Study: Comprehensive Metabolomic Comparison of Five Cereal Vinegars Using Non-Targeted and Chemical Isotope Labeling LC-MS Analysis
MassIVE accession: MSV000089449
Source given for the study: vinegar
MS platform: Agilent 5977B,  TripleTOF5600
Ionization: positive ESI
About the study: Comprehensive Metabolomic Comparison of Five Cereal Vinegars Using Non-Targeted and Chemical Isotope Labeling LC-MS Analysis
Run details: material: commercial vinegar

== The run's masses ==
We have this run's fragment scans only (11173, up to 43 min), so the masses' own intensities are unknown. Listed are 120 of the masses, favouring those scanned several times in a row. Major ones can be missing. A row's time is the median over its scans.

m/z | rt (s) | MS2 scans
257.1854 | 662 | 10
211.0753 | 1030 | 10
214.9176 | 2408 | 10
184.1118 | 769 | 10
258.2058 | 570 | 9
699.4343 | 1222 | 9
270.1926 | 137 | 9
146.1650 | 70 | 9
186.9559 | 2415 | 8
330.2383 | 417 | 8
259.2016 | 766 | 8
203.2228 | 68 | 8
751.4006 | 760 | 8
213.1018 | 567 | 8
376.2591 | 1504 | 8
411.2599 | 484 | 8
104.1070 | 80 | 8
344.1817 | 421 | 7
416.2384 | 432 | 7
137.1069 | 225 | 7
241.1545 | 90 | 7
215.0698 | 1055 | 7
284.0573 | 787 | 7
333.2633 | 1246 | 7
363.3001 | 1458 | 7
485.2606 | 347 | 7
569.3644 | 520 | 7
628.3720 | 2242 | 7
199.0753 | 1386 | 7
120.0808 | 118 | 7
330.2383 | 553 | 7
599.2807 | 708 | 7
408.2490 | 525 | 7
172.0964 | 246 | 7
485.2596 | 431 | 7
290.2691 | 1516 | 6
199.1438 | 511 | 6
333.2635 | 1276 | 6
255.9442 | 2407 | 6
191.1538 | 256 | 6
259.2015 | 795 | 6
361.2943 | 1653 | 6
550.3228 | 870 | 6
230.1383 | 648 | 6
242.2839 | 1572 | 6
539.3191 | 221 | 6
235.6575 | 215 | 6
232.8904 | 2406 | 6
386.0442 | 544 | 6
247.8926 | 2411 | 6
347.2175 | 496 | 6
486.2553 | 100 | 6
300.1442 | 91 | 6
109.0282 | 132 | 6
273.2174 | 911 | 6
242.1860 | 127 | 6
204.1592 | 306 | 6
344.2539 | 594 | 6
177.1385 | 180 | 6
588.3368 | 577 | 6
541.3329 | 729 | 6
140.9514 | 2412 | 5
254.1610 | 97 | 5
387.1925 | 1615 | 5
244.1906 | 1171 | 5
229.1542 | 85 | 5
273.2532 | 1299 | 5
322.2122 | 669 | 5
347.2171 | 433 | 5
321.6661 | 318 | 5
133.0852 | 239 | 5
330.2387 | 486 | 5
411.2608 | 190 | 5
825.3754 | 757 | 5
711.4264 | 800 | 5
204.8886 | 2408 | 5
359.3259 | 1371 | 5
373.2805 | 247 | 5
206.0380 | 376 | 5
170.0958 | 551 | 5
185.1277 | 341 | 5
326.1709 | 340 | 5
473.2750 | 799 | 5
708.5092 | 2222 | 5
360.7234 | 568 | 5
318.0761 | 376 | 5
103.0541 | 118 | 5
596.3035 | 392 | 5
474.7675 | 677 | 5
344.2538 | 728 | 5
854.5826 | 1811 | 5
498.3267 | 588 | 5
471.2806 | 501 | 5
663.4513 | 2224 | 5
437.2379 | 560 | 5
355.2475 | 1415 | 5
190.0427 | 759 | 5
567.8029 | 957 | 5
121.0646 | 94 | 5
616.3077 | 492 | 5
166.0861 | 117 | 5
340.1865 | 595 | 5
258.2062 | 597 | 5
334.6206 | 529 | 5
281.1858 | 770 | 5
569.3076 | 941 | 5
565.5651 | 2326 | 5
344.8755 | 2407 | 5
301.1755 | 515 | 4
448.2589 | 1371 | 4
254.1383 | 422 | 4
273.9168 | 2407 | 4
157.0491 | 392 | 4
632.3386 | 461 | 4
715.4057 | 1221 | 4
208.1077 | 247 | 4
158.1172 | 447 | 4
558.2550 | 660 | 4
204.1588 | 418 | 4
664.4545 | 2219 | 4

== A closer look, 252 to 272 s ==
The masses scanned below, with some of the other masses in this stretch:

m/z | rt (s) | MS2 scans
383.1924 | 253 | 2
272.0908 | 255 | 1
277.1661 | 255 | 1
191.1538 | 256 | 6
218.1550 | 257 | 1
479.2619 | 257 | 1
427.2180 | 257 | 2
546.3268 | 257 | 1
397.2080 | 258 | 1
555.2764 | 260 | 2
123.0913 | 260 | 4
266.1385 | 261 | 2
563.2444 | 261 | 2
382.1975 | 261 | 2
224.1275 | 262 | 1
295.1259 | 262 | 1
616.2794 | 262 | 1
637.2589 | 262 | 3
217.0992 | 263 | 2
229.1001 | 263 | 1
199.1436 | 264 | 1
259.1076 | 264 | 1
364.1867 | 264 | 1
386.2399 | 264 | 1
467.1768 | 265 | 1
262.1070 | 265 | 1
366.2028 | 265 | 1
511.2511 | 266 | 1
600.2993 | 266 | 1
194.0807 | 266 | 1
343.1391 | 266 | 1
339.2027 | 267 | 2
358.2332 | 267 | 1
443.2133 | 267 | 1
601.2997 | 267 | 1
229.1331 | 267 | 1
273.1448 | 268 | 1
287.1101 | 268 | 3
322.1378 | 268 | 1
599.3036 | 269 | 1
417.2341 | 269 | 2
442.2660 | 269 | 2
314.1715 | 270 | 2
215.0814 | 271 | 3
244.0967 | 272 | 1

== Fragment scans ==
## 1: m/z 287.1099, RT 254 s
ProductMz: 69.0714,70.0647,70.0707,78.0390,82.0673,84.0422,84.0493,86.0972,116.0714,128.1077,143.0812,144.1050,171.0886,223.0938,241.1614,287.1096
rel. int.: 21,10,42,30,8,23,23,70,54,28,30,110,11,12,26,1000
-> Neutral losses: CH2O2 + H2O to 223.0938. Low-mass fragments fit 143.0812 C6H11N2O2+, 86.0972 C5H12N+, 70.0647 C4H8N+. Possible markers: 86.0972 (leucine or isoleucine immonium).

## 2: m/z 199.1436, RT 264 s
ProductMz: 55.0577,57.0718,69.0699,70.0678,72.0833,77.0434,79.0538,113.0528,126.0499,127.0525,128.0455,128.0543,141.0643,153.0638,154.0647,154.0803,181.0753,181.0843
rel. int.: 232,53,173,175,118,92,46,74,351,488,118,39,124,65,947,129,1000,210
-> Tentative composition C10H19N2O2+. This spectrum alone may not be enough to confirm it. Much of the strong signal is not assigned to this ion.

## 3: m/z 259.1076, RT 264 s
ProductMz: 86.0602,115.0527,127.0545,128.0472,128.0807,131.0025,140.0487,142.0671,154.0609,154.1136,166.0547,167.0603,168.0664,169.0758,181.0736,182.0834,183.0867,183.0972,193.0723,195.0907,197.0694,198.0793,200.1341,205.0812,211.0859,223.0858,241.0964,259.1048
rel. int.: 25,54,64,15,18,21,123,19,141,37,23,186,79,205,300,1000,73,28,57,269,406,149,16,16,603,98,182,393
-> C14H15N2O3+; most likely C14H14N2O3 as [M+H]+. No structure assigned. Confidence 0.99.
Peaks:
241.0964: C14H13N2O2+ loss of H2O
223.0858: C14H11N2O+ loss of 2 H2O
211.0859: C13H11N2O+ loss of CH4O2
198.0793: C12H10N2O+•
195.0907: C13H11N2+ loss of CH2O2 + H2O
182.0834: C12H10N2+•
181.0736: C9H11NO3+•
169.0758: C11H9N2+ loss of C3H6O3
167.0603: C11H7N2+ loss of C3H8O3
140.0487: C10H6N+
127.0545: C10H7+
Possible structures for C14H14N2O3 [M+H]+ (probability):
OCC(O)C(O)c1nccc2c1[nH]c1ccccc12 (in silico) 0.16
OC(O)C(O)Cc1nccc2c1[nH]c1ccccc12 (in silico) 0.03
other 0.81

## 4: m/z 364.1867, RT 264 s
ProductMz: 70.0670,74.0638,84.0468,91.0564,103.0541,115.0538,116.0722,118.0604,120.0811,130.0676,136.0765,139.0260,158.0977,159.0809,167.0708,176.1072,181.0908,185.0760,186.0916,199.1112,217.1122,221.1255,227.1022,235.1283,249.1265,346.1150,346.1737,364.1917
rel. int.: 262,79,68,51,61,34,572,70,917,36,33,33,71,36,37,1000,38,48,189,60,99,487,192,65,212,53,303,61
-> [M+H]+ of C18H25N3O5; probably Phe-Thr-Pro, CC(O)C(NC(=O)C(N)Cc1ccccc1)C(=O)N1CCCC1C(=O)O or a near isomer. Confidence 0.73. Likely class: Carboxylic acids and derivatives.
Peaks:
249.1265: C16H15N3+•
235.1283: C9H19N2O5+
227.1022: C10H15N2O4+
199.1112: C14H15O+
186.0916: C12H12NO+
176.1072: C11H14NO+
158.0977: C11H12N+
120.0811: C8H10N+
118.0604: C3H8N3O2+
103.0541: C8H7+

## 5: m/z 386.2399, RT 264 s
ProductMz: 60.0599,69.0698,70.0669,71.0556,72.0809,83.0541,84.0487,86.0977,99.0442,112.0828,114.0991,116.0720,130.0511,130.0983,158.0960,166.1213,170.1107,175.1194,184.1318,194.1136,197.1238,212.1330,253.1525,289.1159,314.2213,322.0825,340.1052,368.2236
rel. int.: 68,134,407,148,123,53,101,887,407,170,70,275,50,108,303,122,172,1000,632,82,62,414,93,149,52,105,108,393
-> Low-mass fragments fit 86.0977 C5H12N+, 72.0809 C4H10N+, 69.0698 C5H9+. Possible markers: 86.0977 (leucine or isoleucine immonium).

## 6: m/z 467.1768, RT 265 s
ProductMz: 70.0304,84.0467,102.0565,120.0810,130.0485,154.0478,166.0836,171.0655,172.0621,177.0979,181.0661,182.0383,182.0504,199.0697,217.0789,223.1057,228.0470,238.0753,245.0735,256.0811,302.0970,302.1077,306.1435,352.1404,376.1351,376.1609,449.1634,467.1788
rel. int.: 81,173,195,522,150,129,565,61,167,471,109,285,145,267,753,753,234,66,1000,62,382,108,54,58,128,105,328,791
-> C20H27N4O9+; most likely C20H26N4O9 as [M+H]+. No structure assigned. Confidence 0.94. Likely class: Polypeptides.
Peaks:
467.1788: precursor
376.1351: C14H22N3O9+ loss of C6H5N
352.1404: C17H22NO7+
306.1435: C15H20N3O4+
302.0970: C11H16N3O7+
256.0811: C11H14NO6+
245.0735: C4H13N4O8+
228.0470: C4H10N3O8+
181.0661: C13H9O+
177.0979: C5H13N4O3+
172.0621: C10H8N2O+•
120.0810: C8H10N+

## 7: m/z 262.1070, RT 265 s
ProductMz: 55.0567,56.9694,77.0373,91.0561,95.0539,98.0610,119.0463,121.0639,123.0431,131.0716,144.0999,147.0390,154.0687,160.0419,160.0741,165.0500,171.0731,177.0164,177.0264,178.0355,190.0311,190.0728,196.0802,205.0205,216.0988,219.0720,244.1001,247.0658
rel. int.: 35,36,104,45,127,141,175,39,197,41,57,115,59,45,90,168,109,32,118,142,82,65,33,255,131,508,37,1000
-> C14H16NO4+; most likely C14H15NO4 as [M+H]+. No structure assigned. Much of the strong signal is not assigned to this ion.

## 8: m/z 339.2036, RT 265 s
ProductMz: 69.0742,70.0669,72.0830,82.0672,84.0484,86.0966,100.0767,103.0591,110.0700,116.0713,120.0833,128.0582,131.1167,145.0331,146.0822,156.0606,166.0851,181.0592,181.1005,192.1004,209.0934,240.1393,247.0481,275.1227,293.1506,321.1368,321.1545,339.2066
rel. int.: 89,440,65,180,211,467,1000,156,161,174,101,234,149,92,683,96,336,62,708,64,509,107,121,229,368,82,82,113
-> Low-mass fragments fit 116.0713 C5H10NO2+, 100.0767 C5H10NO+, 86.0966 C5H12N+. Possible markers: 86.0966 (leucine or isoleucine immonium).

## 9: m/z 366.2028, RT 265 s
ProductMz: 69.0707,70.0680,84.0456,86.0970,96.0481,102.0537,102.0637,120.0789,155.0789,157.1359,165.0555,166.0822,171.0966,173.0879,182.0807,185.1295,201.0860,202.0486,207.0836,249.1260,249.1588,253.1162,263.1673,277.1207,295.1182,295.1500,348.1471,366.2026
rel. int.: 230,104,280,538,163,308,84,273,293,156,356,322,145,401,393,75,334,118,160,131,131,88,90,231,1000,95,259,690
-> Tentative composition C18H28N3O5+. This spectrum alone may not be enough to confirm it. Confidence 0.62.
Peaks:
366.2026: precursor
295.1182: C13H17N3O5+•
249.1588: C14H21N2O2+
249.1260: C16H15N3+•
201.0860: C8H13N2O4+
185.1295: C9H17N2O2+
182.0807: C9H12NO3+
166.0822: C4H12N3O4+
165.0555: C9H9O3+
86.0970: C5H12N+
84.0456: C4H6NO+
69.0707: C5H9+
Possible structures for C18H27N3O5 [M+H]+ (probability):
Ser-Phe-Leu, CC(C)CC(NC(=O)C(Cc1ccccc1)NC(=O)C(N)CO)C(=O)O 0.12
Ser-Phe-Ile, CCC(C)C(NC(=O)C(Cc1ccccc1)NC(=O)C(N)CO)C(=O)O 0.08
other 0.80

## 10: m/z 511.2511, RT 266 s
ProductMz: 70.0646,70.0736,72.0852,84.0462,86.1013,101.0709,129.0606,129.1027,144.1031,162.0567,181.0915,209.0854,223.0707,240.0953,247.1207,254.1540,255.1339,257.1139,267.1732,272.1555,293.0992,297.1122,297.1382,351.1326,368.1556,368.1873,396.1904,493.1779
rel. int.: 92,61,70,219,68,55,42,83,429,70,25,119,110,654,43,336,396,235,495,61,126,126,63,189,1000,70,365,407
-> Low-mass fragments fit 144.1031 C7H14NO2+, 101.0709 C4H9N2O+, 70.0646 C4H8N+.

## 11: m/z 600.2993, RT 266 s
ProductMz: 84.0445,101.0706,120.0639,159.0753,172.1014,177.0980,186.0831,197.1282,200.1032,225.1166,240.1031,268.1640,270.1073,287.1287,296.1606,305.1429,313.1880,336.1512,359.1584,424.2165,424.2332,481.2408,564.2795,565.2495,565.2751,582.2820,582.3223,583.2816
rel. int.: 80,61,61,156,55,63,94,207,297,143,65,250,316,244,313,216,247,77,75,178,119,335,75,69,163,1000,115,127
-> Low-mass fragments fit 101.0706 C4H9N2O+, 84.0445 C4H6NO+.

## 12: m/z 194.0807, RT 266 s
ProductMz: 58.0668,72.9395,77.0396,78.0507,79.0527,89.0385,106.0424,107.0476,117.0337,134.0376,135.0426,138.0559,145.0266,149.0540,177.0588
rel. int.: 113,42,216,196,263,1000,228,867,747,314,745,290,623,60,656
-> Tentative composition C10H12NO3+. This spectrum alone may not be enough to confirm it.

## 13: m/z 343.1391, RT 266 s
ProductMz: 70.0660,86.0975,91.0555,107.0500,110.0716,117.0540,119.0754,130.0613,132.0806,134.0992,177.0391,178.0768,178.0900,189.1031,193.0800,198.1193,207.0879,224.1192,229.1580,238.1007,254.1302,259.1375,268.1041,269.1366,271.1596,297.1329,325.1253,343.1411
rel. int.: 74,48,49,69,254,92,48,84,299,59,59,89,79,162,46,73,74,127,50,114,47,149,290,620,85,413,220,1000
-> Neutral losses: CH2O2 to 297.1329. Low-mass fragments fit 132.0806 C9H10N+, 117.0540 C5H9O3+, 107.0500 C7H7O+, 91.0555 C7H7+, 86.0975 C5H12N+, 70.0660 C4H8N+.

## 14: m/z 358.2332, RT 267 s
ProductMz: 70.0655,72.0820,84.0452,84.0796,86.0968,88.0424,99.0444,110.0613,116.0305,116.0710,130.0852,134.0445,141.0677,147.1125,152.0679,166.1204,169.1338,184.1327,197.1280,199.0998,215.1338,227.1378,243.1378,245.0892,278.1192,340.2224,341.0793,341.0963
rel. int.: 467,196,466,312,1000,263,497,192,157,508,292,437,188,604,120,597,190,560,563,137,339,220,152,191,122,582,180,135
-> C17H32N3O5+; most likely C17H31N3O5 as [M+H]+. No structure assigned. Confidence 0.77. Likely class: Carboxylic acids and derivatives.
Peaks:
340.2224: C17H30N3O4+ loss of H2O
243.1378: C16H19O2+
227.1378: C11H19N2O3+
197.1280: C10H17N2O2+
184.1327: C10H18NO2+
169.1338: C9H17N2O+
147.1125: C6H15N2O2+
134.0445: C4H8NO4+
130.0852: C6H12NO2+
116.0710: C5H10NO2+
110.0613: C6H8NO+
99.0444: C5H7O2+
86.0968: C5H12N+
84.0452: C4H6NO+
72.0820: C4H10N+
70.0655: C4H8N+

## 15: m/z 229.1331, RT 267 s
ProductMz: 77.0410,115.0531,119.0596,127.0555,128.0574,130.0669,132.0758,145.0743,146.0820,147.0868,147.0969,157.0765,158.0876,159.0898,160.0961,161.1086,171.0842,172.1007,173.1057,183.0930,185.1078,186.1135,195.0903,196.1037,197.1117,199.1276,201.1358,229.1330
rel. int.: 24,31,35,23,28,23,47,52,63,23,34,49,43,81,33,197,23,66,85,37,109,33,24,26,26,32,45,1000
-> Neutral losses: C2H6O to 183.0930. Low-mass fragments fit 127.0555 C10H7+.

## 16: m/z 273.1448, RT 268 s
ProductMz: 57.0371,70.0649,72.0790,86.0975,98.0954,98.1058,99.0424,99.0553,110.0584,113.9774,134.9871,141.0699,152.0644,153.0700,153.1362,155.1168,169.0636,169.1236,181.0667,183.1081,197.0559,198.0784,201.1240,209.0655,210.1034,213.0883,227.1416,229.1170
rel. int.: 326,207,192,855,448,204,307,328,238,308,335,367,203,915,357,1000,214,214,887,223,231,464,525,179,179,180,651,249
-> Neutral losses: CH2O2 to 227.1416, C8H13NO5 to 70.0649. Low-mass fragments fit 169.1236 C10H17O2+, 99.0553 C4H7N2O+, 98.0954 C6H12N+, 86.0975 C5H12N+, 70.0649 C4H8N+. Possible markers: 86.0975 (leucine or isoleucine immonium), 70.0649 (proline immonium).

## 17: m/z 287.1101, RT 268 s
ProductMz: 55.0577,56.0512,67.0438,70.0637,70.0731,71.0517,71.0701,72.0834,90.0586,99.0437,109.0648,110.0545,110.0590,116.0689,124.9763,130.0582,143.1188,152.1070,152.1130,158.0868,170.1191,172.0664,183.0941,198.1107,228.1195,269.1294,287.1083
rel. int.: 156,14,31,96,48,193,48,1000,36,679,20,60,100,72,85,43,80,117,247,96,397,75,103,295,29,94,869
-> The ion is C11H20NaO7+. This ion alone may not settle the call.

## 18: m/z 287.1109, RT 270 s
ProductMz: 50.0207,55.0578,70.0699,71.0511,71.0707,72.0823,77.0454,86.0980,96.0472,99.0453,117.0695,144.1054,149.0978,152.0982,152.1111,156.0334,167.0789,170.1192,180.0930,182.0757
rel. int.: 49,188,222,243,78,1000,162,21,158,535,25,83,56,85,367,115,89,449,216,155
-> The ion is C11H20NaO7+. This ion alone may not settle the call. Much of the strong signal is not assigned to this ion.

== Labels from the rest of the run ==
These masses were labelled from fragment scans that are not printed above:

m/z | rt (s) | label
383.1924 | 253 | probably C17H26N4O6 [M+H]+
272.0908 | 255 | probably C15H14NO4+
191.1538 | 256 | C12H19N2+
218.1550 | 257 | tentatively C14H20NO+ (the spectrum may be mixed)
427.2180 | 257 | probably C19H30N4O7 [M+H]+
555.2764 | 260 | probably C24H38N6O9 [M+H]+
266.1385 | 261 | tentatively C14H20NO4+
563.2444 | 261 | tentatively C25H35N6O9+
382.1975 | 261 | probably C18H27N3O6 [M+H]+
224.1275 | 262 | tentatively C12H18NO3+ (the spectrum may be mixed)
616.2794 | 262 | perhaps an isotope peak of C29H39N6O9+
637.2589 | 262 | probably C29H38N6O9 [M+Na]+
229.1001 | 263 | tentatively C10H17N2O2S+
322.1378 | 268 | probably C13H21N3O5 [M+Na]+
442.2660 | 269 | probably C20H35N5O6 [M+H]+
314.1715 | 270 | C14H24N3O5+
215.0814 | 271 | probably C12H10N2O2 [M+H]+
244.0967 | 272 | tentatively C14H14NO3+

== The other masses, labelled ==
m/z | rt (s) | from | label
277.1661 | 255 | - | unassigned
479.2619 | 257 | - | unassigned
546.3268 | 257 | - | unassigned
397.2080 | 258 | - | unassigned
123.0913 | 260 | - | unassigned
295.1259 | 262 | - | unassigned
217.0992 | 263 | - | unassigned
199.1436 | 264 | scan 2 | tentatively C10H19N2O2+ (the spectrum may be mixed)
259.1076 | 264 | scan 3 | probably C14H14N2O3 [M+H]+
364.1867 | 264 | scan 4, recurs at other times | likely Phe-Thr-Pro or an isomer, C18H25N3O5 [M+H]+ (perhaps background, or a peak's tail)
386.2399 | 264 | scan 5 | unassigned
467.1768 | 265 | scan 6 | probably C20H26N4O9 [M+H]+
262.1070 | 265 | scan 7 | probably C14H15NO4 [M+H]+ (the spectrum may be mixed)
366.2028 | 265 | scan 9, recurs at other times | tentatively C18H28N3O5+ (perhaps background, or a peak's tail)
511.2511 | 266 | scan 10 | unassigned
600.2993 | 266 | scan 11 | unassigned
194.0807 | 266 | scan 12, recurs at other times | tentatively C10H12NO3+ (perhaps background, or a peak's tail)
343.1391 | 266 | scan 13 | unassigned
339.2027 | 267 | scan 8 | unassigned
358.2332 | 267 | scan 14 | probably C17H31N3O5 [M+H]+
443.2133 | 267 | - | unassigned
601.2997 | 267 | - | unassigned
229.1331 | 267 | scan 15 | unassigned
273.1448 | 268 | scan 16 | unassigned
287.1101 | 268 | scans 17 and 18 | probably C11H20NaO7+
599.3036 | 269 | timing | probably [2M+H]+ of the molecule that gives 322.1378 (C13H21N3O5)
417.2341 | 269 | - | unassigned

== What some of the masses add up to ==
- At 268 s, 2 masses probably come from one molecule, C13H21N3O5: 322.1378 [M+Na]+ and 599.3036 [2M+H]+.